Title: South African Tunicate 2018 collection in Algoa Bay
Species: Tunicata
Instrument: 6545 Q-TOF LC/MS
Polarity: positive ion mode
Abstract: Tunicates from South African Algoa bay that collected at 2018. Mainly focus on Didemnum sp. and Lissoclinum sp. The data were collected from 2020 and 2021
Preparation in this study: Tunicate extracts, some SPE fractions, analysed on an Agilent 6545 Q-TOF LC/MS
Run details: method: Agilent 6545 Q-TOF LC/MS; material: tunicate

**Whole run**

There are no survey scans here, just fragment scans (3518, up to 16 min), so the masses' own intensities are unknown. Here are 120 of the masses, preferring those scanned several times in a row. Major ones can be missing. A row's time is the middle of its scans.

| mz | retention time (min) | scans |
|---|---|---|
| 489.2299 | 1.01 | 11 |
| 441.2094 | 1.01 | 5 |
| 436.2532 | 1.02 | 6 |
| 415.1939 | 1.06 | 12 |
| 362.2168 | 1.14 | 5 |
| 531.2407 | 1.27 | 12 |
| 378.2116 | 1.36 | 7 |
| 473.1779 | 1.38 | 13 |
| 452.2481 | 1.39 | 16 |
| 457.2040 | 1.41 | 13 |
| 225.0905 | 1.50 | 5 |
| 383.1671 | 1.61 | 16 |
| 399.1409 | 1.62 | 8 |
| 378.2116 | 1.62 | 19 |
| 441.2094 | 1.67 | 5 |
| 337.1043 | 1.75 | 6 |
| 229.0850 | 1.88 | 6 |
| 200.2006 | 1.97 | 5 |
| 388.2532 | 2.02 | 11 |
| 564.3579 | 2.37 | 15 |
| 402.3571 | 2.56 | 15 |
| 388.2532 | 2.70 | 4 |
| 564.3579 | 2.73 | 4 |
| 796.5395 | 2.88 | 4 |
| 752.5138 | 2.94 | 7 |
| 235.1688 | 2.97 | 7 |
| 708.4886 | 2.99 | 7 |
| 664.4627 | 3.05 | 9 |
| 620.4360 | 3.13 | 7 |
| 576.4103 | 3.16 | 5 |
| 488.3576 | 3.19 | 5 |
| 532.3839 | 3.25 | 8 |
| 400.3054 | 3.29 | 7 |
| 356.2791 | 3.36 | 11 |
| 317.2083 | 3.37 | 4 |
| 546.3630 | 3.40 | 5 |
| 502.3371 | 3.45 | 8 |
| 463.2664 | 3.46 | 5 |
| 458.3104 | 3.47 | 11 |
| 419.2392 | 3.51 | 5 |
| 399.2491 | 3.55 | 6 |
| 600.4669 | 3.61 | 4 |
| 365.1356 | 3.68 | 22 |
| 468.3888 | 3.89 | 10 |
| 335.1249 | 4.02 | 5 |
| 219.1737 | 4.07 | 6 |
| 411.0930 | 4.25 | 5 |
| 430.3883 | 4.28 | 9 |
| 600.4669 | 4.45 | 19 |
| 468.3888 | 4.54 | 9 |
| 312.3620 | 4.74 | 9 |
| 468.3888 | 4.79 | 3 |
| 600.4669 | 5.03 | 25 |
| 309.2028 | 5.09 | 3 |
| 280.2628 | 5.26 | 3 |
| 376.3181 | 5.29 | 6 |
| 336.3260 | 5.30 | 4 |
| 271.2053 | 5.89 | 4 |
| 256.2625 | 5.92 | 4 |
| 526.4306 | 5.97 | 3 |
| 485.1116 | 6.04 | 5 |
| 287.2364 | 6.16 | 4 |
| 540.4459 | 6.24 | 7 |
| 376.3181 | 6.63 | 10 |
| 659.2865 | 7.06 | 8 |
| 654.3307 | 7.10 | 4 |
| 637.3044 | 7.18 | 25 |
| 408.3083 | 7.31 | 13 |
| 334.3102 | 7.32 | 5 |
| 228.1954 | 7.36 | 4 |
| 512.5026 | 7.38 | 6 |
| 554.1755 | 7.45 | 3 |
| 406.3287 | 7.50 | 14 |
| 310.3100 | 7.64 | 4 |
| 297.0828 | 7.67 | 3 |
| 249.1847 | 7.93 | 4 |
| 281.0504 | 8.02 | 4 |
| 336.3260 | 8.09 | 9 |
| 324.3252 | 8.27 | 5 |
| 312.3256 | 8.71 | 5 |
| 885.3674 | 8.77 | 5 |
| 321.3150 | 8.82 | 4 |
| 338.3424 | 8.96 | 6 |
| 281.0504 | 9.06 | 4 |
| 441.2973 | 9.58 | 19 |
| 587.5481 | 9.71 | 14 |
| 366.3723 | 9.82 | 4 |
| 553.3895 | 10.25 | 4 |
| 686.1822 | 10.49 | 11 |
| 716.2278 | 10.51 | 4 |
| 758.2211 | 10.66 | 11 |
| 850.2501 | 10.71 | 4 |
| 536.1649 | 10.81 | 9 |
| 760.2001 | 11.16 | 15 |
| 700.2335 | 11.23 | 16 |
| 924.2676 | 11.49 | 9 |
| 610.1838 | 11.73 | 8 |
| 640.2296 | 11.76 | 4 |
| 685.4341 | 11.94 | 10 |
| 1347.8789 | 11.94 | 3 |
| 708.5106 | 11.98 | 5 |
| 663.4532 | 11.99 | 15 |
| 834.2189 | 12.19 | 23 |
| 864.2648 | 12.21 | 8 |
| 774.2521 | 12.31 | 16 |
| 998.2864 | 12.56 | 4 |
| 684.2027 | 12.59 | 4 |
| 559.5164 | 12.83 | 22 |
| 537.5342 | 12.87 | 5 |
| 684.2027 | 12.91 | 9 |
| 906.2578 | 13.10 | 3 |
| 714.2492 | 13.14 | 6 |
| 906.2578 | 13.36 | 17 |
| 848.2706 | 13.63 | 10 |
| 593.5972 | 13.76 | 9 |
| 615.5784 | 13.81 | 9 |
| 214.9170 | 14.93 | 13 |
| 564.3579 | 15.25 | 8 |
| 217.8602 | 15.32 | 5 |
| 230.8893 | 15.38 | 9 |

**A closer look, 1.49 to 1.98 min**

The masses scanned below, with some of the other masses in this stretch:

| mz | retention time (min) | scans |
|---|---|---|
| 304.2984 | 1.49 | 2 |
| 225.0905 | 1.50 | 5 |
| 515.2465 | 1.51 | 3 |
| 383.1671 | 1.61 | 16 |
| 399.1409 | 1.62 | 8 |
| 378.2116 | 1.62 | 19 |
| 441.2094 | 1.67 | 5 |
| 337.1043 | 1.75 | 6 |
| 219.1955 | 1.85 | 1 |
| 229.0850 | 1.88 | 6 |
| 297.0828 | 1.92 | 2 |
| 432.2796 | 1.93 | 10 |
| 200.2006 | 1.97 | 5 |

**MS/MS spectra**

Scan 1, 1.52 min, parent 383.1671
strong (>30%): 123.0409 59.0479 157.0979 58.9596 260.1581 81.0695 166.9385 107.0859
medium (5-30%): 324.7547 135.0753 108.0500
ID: Best ion formula, uncertain: C17H28NaO8+. Another ion of the same compound would help confirm this.

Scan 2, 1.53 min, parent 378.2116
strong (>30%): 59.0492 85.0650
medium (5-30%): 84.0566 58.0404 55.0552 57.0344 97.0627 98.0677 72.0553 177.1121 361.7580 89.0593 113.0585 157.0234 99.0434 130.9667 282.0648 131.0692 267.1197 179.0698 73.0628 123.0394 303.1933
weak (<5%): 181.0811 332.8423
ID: Best ion formula, uncertain: C17H32NO8+. This scan alone may not settle the call.
Fragment ions: 57.0344 = C3H5O+ | 59.0492 = C3H7O+ | 85.0650 = C5H9O+ | 89.0593 = C4H9O2+ | 99.0434 = C5H7O2+ | 131.0692 = C6H11O3+ | 177.1121 = C8H17O4+ | 179.0698 = C10H11O3+

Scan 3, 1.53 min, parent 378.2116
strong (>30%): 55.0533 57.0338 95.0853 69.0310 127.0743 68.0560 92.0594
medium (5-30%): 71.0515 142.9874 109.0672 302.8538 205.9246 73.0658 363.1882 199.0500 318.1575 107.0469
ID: Best ion formula, uncertain: C17H32NO8+. This scan alone may not settle the call.

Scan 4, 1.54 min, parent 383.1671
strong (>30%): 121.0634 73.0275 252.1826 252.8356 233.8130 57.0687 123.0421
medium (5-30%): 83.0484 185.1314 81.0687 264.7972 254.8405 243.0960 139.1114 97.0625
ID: Best ion formula, uncertain: C17H28NaO8+. Another ion of the same compound would help confirm this.

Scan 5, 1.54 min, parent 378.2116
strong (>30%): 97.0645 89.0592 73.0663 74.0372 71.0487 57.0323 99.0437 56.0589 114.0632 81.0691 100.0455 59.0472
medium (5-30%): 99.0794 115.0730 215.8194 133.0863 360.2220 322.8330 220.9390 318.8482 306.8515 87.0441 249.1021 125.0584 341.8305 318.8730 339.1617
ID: Best ion formula, uncertain: C17H32NO8+.
Fragment ions: 71.0487 = C4H7O+ | 81.0691 = C6H9+ | 87.0441 = C4H7O2+ | 89.0592 = C4H9O2+ | 97.0645 = C6H9O+ | 99.0437 = C5H7O2+ | 99.0794 = C6H11O+ | 133.0863 = C6H13O3+

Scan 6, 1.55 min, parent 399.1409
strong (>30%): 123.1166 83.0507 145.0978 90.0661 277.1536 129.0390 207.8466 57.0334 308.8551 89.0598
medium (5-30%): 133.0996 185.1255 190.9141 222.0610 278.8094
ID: Best ion formula, uncertain: C20H24NaO7+. This scan alone may not settle the call.

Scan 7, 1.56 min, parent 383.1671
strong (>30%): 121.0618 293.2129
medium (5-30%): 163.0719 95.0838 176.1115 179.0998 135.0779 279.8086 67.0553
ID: Best ion formula, uncertain: C17H28NaO8+. Another ion of the same compound would help confirm this.
Fragment ions: 121.0618 = C6H10NaO+ | 135.0779 = C7H12NaO+ | 163.0719 = C8H12NaO2+

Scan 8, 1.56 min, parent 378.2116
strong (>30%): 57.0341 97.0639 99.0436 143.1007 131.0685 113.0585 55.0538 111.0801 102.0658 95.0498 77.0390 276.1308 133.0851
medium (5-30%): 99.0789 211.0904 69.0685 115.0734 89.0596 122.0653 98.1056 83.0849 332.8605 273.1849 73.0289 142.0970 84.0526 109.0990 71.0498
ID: Best ion formula, uncertain: C17H32NO8+.
Fragment ions: 55.0538 = C4H7+ | 57.0341 = C3H5O+ | 71.0498 = C4H7O+ | 73.0289 = C3H5O2+ | 77.0390 = C6H5+ | 83.0849 = C6H11+ | 89.0596 = C4H9O2+ | 95.0498 = C6H7O+ | 97.0639 = C6H9O+ | 99.0436 = C5H7O2+ | 111.0801 = C7H11O+ | 133.0851 = C6H13O3+

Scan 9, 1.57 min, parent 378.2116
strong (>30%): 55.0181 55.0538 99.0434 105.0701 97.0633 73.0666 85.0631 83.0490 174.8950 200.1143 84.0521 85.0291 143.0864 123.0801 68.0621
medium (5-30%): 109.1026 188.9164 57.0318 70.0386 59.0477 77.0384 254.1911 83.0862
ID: Best ion formula, uncertain: C17H32NO8+.
Fragment ions: 55.0181 = C3H3O+ | 55.0538 = C4H7+ | 77.0384 = C6H5+ | 83.0490 = C5H7O+ | 83.0862 = C6H11+ | 85.0291 = C4H5O2+ | 99.0434 = C5H7O2+ | 105.0701 = C8H9+ | 123.0801 = C8H11O+ | 143.0864 = C11H11+

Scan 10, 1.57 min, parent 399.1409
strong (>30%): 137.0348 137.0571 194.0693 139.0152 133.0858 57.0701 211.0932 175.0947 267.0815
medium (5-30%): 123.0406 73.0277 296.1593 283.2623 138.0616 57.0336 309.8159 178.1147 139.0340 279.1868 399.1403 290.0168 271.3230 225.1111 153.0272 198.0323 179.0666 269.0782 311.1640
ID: Best ion formula, uncertain: C20H24NaO7+.
Fragment ions: 57.0336 = C3H5O+ | 57.0701 = C4H9+ | 73.0277 = C3H5O2+ | 123.0406 = C5H8NaO2+ | 133.0858 = C6H13O3+ | 137.0571 = C6H10NaO2+ | 194.0693 = C12H11NaO+• | 211.0932 = C9H16NaO4+ | 225.1111 = C12H17O4+ | 269.0782 = C14H14NaO4+ | 399.1403 = C20H24NaO7+ (precursor)

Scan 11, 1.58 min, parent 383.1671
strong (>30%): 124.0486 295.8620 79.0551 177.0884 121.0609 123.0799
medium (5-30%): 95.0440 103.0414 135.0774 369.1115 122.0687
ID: Best ion formula, uncertain: C17H28NaO8+. Another ion of the same compound would help confirm this.
Fragment ions: 79.0551 = C6H7+ | 123.0799 = C8H11O+ | 135.0774 = C7H12NaO+ | 177.0884 = C9H14NaO2+

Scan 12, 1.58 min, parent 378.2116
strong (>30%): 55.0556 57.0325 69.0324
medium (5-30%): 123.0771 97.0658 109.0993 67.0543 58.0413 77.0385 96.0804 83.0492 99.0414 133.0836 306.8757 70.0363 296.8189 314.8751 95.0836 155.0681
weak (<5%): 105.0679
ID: Best ion formula, uncertain: C17H32NO8+. This scan alone may not settle the call.

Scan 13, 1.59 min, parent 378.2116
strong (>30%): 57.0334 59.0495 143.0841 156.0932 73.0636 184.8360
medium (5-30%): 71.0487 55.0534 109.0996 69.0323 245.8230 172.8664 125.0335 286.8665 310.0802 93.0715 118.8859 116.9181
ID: Best ion formula, uncertain: C17H32NO8+. This scan alone may not settle the call.

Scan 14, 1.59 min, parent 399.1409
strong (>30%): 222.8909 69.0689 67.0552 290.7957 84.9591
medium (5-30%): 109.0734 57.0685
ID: Best ion formula, uncertain: C20H24NaO7+. This scan alone may not settle the call. Much of the strong signal is not assigned to this ion.

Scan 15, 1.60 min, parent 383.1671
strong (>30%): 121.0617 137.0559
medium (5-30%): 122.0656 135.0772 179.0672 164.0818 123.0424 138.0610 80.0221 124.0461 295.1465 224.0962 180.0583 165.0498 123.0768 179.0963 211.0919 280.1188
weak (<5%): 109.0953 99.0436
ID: Best ion formula, uncertain: C17H28NaO8+. Another ion of the same compound would help confirm this.
Fragment ions: 99.0436 = C5H7O2+ | 121.0617 = C6H10NaO+ | 123.0424 = C5H8NaO2+ | 135.0772 = C7H12NaO+ | 179.0672 = C8H12NaO3+

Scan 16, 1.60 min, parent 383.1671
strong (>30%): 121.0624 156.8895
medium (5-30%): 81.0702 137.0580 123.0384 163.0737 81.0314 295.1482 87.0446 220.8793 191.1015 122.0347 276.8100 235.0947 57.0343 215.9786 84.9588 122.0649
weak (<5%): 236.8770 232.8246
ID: Best ion formula, uncertain: C17H28NaO8+. Another ion of the same compound would help confirm this.
Fragment ions: 57.0343 = C3H5O+ | 81.0314 = C3H6NaO+ | 81.0702 = C6H9+ | 87.0446 = C4H7O2+ | 121.0624 = C6H10NaO+ | 137.0580 = C6H10NaO2+ | 163.0737 = C8H12NaO2+ | 235.0947 = C11H16NaO4+

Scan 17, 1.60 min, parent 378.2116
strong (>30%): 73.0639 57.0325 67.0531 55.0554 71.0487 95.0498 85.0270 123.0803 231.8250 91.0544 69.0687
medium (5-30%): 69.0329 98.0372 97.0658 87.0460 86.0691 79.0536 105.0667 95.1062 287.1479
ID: Best ion formula, uncertain: C17H32NO8+.
Fragment ions: 57.0325 = C3H5O+ | 69.0329 = C4H5O+ | 71.0487 = C4H7O+ | 73.0639 = C4H9O+ | 79.0536 = C6H7+ | 91.0544 = C7H7+ | 95.0498 = C6H7O+ | 123.0803 = C8H11O+ | 287.1479 = C14H23O6+

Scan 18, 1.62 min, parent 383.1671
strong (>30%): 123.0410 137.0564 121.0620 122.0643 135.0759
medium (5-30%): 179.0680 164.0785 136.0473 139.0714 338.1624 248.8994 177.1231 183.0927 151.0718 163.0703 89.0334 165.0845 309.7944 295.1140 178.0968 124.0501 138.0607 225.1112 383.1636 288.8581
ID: Best ion formula, uncertain: C17H28NaO8+. Another ion of the same compound would help confirm this.
Fragment ions: 121.0620 = C6H10NaO+ | 123.0410 = C5H8NaO2+ | 137.0564 = C6H10NaO2+ | 179.0680 = C8H12NaO3+ | 225.1112 = C12H17O4+ | 295.1140 = C13H20NaO6+ | 383.1636 = C17H28NaO8+ (precursor)

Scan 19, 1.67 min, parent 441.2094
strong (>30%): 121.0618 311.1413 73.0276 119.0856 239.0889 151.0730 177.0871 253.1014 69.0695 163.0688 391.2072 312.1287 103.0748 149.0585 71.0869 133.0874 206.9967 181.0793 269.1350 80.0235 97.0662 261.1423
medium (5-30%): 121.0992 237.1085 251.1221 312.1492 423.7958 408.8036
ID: Low-mass fragments fit 119.0856 C9H11+, 80.0235 C3H2N3+, 73.0276 C3H5O2+, 69.0695 C5H9+.

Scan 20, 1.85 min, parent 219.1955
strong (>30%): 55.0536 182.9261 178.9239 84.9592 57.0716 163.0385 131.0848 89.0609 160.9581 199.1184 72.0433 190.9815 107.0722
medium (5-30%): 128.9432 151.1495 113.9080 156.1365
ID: Ion C12H27O3+, likely [M+H]+ of C12H26O3; structure open. Much of the strong signal is not assigned to this ion.

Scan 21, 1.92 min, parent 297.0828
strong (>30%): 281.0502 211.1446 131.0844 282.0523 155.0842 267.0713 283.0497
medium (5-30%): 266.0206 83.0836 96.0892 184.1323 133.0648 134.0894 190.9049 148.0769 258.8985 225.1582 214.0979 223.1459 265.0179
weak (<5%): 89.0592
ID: Reads as siloxane background ion. This scan alone may not settle the call.

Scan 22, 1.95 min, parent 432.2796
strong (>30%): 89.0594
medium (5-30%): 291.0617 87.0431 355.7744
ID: Composition C18H42NO10+; not identified further.
Fragment ions: 87.0431 = C4H7O2+ | 89.0594 = C4H9O2+

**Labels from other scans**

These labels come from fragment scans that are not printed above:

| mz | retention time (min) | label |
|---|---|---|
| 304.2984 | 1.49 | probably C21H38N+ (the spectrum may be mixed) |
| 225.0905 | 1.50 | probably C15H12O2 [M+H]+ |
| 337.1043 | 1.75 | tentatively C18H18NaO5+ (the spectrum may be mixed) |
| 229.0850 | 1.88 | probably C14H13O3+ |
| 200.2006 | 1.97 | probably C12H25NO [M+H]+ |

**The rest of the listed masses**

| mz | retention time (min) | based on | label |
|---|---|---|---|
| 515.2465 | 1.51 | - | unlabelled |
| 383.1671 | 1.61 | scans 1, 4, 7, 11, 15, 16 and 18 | tentatively C17H28NaO8+ |
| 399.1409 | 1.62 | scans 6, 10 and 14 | tentatively C20H24NaO7+ |
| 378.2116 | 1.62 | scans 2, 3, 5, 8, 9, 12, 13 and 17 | tentatively C17H32NO8+ |
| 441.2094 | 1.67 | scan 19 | unlabelled |
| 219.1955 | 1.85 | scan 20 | probably C12H26O3 [M+H]+ (the spectrum may be mixed) |
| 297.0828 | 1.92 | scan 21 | probably a siloxane background ion |
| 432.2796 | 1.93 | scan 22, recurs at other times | C18H42NO10+ (perhaps background, or a peak's tail) |